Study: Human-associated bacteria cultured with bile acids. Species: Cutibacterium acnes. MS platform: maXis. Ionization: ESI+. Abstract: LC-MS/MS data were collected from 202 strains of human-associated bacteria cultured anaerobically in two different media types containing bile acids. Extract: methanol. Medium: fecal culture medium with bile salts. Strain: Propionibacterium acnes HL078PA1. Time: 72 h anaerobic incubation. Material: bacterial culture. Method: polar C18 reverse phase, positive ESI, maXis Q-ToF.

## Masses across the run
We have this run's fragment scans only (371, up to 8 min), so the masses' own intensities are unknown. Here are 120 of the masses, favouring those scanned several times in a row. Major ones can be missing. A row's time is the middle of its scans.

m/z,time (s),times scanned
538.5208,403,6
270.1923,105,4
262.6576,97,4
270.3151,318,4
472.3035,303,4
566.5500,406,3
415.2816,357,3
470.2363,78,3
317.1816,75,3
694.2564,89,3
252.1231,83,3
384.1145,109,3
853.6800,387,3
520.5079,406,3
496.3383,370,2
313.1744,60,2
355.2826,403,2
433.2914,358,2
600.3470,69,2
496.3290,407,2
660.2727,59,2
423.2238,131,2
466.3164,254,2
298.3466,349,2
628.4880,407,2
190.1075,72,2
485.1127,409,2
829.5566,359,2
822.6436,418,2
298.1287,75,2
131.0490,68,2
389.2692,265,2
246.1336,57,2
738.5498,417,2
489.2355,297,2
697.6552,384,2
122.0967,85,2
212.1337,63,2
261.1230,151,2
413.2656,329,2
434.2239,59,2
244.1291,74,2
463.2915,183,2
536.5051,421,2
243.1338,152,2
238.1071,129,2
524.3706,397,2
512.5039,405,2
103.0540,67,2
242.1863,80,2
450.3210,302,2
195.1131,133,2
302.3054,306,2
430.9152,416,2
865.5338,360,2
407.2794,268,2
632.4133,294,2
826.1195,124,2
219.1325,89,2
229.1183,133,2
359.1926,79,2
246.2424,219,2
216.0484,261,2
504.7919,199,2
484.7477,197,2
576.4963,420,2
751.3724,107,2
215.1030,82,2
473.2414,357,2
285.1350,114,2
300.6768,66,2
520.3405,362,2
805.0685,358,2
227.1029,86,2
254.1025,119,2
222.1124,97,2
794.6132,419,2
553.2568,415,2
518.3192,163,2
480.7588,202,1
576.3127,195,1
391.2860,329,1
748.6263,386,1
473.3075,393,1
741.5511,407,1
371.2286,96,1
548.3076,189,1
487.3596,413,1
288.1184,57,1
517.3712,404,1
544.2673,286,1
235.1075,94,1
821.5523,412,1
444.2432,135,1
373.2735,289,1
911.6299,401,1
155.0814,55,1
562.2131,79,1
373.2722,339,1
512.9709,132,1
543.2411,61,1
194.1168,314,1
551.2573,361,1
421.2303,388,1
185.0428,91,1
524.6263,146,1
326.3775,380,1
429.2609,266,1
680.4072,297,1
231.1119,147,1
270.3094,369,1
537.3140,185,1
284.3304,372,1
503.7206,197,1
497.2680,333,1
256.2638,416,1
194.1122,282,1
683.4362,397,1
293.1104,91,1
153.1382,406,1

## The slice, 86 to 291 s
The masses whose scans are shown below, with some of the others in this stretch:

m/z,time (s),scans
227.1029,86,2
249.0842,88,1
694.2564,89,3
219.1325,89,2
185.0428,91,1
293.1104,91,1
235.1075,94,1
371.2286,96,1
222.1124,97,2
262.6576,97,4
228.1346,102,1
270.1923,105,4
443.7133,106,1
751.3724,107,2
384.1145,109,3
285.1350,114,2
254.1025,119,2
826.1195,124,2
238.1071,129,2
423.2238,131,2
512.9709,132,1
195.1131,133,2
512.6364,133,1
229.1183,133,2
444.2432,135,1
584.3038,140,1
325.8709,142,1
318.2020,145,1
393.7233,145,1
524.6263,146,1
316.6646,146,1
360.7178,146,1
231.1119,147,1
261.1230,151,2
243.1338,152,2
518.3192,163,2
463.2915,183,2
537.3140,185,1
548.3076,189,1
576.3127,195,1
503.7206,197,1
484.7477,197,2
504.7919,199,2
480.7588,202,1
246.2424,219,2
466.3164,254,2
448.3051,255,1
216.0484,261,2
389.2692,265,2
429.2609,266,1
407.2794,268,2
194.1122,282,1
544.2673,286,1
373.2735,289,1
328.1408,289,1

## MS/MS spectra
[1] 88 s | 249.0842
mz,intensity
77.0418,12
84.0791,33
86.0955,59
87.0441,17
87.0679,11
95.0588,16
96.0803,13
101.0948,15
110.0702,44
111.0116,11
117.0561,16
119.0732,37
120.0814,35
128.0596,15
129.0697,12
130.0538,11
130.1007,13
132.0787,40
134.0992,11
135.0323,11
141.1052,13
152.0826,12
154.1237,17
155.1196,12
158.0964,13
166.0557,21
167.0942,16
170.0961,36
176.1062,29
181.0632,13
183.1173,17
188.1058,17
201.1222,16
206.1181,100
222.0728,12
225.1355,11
Ion formula probably C10H14N2NaO4+. This scan alone may not settle the call.

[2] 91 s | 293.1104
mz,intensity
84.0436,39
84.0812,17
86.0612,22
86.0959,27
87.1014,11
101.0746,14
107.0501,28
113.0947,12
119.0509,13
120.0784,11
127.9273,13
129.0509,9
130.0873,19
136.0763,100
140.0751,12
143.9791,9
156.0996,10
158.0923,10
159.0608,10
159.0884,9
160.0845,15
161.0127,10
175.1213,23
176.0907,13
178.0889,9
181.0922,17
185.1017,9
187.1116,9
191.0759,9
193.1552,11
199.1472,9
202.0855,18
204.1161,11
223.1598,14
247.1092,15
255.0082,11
Fragments with one fitting formula: 136.0763 C8H10NO+, 86.0959 C5H12N+, 84.0812 C5H10N+, 84.0436 C4H6NO+.

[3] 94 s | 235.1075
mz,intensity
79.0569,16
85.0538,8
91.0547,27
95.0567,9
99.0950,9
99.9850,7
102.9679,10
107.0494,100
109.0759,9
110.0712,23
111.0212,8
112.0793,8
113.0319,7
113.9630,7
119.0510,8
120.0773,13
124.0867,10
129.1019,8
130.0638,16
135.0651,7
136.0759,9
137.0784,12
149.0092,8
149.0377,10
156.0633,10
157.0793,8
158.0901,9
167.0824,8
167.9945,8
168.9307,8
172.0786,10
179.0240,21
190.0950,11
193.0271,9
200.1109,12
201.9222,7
Peaks explained: 136.0759 C8H10NO+, 109.0759 C6H9N2+, 107.0494 C7H7O+, 91.0547 C7H7+. C12H15N2O3+; most likely C12H14N2O3 as [M+H]+. No structure assigned.

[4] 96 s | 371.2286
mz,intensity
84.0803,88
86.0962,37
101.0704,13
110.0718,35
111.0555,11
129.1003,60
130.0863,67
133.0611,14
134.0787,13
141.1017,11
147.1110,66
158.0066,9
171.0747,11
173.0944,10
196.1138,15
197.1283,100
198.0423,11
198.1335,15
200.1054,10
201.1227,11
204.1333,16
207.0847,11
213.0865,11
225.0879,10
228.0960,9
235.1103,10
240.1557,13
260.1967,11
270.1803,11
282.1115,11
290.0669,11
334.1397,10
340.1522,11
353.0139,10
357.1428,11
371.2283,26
The ion is C17H31N4O5+. This scan alone may not settle the call.

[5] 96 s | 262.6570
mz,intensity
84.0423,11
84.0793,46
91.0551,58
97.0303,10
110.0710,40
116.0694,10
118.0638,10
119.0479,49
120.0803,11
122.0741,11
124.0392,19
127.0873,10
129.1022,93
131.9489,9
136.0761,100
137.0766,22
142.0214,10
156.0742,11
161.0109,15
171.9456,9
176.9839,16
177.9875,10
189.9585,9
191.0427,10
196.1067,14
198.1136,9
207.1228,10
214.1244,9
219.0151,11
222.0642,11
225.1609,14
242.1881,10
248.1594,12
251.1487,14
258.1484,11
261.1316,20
No annotation.

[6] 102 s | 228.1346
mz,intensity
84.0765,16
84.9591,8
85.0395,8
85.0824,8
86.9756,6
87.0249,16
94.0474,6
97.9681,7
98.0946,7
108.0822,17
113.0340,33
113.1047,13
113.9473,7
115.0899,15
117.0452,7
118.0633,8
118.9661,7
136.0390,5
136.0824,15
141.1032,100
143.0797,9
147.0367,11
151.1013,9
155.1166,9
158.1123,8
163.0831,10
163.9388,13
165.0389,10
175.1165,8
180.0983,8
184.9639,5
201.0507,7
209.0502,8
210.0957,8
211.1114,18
The ion is C10H18N3O3+. This scan alone may not settle the call.

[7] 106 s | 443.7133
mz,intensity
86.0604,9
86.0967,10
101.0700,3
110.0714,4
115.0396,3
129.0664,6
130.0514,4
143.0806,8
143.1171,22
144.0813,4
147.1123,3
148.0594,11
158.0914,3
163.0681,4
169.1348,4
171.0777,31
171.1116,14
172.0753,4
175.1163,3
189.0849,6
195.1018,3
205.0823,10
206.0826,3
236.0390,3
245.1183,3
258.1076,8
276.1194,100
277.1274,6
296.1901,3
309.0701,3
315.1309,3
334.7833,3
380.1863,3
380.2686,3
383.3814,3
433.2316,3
Fragments with one fitting formula: 143.0806 C6H11N2O2+, 86.0967 C5H12N+, 86.0604 C4H8NO+.

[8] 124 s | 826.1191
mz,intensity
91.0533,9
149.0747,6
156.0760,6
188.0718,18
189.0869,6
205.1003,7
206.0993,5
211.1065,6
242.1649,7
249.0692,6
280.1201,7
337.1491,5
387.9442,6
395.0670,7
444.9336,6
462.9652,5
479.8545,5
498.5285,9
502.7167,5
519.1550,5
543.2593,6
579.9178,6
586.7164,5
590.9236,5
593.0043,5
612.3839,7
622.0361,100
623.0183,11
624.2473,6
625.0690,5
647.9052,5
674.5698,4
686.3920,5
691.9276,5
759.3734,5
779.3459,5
Fragments with one fitting formula: 156.0760 C6H10N3O2+, 91.0533 C7H7+.

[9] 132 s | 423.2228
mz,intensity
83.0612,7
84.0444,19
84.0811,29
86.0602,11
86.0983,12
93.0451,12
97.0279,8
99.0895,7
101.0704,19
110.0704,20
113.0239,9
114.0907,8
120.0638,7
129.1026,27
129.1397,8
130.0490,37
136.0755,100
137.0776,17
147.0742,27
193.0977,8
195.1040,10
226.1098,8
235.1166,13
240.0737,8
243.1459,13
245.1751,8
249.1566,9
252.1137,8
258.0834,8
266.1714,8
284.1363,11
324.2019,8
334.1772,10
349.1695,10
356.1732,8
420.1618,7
C20H31N4O6+; most likely C20H30N4O6 as [M+H]+. No structure assigned. This scan alone may not settle the call.
Chance of each structure for C20H30N4O6 [M+H]+: Tyr-Ile-Gln, CCC(C)C(NC(=O)C(N)Cc1ccc(O)cc1)C(=O)NC(CCC(N)=O)C(=O)O, p=0.11; Tyr-Leu-Gln, CC(C)CC(NC(=O)C(N)Cc1ccc(O)cc1)C(=O)NC(CCC(N)=O)C(=O)O, p=0.10; Ile-Tyr-Gln, CCC(C)C(N)C(=O)NC(Cc1ccc(O)cc1)C(=O)NC(CCC(N)=O)C(=O)O, p=0.05; Leu-Tyr-Gln, CC(C)CC(N)C(=O)NC(Cc1ccc(O)cc1)C(=O)NC(CCC(N)=O)C(=O)O, p=0.03; other, p=0.71

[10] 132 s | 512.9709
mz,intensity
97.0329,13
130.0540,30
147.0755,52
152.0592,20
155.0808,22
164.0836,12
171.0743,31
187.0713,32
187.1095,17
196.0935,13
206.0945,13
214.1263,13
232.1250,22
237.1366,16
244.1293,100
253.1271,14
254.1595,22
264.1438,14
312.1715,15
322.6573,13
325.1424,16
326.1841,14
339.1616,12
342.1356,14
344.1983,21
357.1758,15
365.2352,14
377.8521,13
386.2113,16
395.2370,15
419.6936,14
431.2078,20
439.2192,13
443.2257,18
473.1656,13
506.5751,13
Fragments with one fitting formula: 147.0755 C5H11N2O3+.

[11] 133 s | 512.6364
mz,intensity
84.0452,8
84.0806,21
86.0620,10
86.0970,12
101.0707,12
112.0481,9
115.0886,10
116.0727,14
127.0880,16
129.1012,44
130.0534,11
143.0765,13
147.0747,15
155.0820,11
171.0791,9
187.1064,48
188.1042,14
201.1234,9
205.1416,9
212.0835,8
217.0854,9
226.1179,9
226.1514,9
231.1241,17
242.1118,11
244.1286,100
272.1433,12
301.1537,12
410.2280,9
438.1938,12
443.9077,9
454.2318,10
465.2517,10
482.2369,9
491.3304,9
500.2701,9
Fragments with one fitting formula: 101.0707 C4H9N2O+, 86.0970 C5H12N+, 84.0806 C5H10N+, 84.0452 C4H6NO+.

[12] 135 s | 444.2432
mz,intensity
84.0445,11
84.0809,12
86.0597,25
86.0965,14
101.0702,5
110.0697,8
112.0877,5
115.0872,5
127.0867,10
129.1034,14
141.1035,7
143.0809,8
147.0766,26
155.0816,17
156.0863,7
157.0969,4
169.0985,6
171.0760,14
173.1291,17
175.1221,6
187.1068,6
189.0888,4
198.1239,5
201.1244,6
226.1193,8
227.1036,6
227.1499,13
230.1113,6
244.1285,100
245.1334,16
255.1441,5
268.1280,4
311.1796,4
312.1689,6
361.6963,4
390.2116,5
Assigned ions: 244.1285 C10H18N3O4+, 147.0766 C5H11N2O3+, 86.0597 C4H8NO+. Ion formula probably C19H34N5O7+.

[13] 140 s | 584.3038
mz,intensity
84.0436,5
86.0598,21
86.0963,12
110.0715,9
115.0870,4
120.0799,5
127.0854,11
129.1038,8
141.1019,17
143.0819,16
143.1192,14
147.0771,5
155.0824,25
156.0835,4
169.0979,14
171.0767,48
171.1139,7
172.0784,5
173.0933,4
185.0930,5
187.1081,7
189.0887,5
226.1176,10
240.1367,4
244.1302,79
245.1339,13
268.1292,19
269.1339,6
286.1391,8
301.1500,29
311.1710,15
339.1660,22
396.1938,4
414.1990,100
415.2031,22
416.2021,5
Fragments: 171.0767 C7H11N2O3+, 169.0979 C8H13N2O2+, 143.0819 C6H11N2O2+, 141.1019 C7H13N2O+, 86.0963 C5H12N+, 86.0598 C4H8NO+. Ion formula probably C25H42N7O9+.

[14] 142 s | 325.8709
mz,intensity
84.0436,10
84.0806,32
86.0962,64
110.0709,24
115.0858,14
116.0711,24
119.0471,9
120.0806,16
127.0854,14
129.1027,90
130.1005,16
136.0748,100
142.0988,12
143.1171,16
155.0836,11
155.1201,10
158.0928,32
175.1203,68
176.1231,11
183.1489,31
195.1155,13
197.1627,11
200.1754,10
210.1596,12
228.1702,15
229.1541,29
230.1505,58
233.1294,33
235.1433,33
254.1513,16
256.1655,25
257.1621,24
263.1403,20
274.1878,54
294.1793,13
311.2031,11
Fragments with one fitting formula: 120.0806 C8H10N+, 116.0711 C5H10NO2+, 110.0709 C5H8N3+, 86.0962 C5H12N+, 84.0806 C5H10N+.

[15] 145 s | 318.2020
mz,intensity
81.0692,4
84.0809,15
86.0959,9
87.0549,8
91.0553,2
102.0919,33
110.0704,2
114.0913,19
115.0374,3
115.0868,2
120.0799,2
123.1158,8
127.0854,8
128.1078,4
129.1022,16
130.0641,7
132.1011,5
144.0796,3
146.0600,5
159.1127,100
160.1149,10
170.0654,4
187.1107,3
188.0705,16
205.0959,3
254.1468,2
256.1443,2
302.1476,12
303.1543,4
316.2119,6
Peaks explained: 159.1127 C7H15N2O2+, 114.0913 C6H12NO+, 102.0919 C5H12NO+. Ion formula probably C14H28N3O5+.

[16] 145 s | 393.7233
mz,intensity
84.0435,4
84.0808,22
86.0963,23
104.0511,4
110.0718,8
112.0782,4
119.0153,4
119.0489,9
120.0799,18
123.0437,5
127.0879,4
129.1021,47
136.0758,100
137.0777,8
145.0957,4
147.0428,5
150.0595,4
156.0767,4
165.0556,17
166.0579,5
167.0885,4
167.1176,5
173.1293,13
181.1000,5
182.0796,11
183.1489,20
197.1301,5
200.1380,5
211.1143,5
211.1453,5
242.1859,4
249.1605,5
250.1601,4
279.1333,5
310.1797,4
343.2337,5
Fragments with one fitting formula: 136.0758 C8H10NO+, 120.0799 C8H10N+, 86.0963 C5H12N+, 84.0808 C5H10N+.

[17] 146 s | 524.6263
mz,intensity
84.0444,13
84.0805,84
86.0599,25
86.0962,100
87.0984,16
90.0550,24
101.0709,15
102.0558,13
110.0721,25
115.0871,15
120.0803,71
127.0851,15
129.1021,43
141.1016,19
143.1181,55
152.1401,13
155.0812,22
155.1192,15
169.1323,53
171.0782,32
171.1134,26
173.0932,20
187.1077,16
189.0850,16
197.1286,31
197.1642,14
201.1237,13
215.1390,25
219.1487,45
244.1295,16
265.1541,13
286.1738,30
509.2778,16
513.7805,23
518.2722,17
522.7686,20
Fragments with one fitting formula: 143.1181 C7H15N2O+, 120.0803 C8H10N+, 86.0962 C5H12N+, 86.0599 C4H8NO+, 84.0805 C5H10N+.

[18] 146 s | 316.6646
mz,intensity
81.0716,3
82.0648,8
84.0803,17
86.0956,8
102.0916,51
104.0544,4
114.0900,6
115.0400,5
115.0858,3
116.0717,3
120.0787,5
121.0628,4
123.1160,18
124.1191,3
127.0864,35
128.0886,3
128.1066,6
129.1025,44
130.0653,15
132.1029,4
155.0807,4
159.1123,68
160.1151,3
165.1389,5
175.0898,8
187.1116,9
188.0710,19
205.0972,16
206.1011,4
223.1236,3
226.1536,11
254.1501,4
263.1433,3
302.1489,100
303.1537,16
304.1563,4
Fragments with one fitting formula: 102.0916 C5H12NO+, 86.0956 C5H12N+, 84.0803 C5H10N+, 82.0648 C5H8N+.

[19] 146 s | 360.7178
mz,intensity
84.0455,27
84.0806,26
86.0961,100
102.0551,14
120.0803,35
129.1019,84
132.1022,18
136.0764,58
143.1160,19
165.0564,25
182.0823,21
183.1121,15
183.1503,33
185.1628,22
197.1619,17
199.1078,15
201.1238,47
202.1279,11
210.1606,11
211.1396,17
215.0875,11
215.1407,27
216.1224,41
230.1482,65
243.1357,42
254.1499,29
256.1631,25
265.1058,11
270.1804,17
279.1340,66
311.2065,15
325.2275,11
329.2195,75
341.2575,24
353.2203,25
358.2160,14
Fragments with one fitting formula: 136.0764 C8H10NO+, 132.1022 C6H14NO2+, 120.0803 C8H10N+, 86.0961 C5H12N+, 84.0806 C5H10N+.

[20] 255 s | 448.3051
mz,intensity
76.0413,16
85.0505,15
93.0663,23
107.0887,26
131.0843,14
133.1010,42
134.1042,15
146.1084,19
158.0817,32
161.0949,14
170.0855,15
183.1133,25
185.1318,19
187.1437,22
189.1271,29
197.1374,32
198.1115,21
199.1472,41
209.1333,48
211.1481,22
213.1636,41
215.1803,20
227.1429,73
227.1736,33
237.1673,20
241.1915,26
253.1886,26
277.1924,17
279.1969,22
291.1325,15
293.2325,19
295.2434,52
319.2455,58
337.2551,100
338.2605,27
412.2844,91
Assigned product ions: 412.2844 C26H38NO3+, 319.2455 C17H35O5+, 227.1429 C16H19O+, 213.1636 C16H21+, 209.1333 C16H17+, 133.1010 C10H13+. The ion is C26H42NO5+. Likely class: Steroids and steroid derivatives.

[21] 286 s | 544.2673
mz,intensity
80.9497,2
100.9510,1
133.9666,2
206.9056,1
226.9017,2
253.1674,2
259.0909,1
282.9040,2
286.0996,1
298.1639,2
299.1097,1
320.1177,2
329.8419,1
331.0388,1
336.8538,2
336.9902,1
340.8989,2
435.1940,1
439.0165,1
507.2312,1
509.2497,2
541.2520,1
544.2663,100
Ion formula probably C31H39NNaO6+. This scan alone may not settle the call.

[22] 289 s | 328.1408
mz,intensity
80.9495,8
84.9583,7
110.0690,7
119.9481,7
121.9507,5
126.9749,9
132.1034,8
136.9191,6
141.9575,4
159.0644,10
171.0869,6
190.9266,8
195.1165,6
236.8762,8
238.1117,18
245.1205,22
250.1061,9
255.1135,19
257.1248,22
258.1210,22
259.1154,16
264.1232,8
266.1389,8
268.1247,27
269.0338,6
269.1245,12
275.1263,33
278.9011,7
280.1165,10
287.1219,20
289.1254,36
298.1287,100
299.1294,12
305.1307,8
Mass differences fit CH2O to 298.1287.

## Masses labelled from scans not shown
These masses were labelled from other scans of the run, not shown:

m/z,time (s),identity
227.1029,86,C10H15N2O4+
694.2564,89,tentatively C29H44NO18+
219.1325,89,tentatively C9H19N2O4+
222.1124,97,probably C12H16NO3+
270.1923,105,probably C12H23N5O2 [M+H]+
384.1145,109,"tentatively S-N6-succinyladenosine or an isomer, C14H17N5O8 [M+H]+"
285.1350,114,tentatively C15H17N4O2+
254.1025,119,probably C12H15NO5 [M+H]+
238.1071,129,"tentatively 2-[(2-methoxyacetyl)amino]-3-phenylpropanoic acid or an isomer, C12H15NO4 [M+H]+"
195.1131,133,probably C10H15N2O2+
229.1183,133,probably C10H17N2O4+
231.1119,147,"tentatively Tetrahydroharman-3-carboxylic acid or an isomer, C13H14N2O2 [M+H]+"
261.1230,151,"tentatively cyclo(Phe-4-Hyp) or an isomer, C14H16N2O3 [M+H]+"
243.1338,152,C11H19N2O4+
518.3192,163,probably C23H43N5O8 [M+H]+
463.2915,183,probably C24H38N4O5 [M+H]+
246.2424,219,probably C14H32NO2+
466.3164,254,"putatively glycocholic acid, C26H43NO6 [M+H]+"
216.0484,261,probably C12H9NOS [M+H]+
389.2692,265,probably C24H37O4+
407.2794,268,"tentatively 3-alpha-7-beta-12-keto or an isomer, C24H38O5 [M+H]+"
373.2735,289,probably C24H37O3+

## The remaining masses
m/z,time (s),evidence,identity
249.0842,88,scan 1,tentatively C10H14N2NaO4+
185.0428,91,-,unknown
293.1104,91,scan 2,unknown
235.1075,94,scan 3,probably C12H14N2O3 [M+H]+
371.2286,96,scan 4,probably C17H31N4O5+
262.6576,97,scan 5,unknown
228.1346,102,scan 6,probably C10H18N3O3+
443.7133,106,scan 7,unknown
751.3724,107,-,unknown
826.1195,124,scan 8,unknown
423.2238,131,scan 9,probably C20H30N4O6 [M+H]+
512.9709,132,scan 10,unknown
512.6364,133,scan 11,unknown
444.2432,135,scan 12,tentatively C19H34N5O7+
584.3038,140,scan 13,tentatively C25H42N7O9+
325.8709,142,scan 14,unknown
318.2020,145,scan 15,tentatively C14H28N3O5+
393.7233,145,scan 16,unknown
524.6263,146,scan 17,unknown
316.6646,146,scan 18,unknown
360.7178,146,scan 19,unknown
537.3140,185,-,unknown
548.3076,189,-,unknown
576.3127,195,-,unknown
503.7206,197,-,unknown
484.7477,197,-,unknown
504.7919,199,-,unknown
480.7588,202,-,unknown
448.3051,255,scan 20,C26H42NO5+
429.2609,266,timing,probably [M+Na]+ of the molecule that gives 407.2794 (tentatively 3-alpha-7-beta-12-keto or an isomer)
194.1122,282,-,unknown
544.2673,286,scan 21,tentatively C31H39NNaO6+
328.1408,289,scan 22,unknown

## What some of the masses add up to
- At 268 s, 2 masses probably come from one molecule, tentatively 3-alpha-7-beta-12-keto or an isomer (C24H38O5): 407.2794 [M+H]+ and 429.2609 [M+Na]+.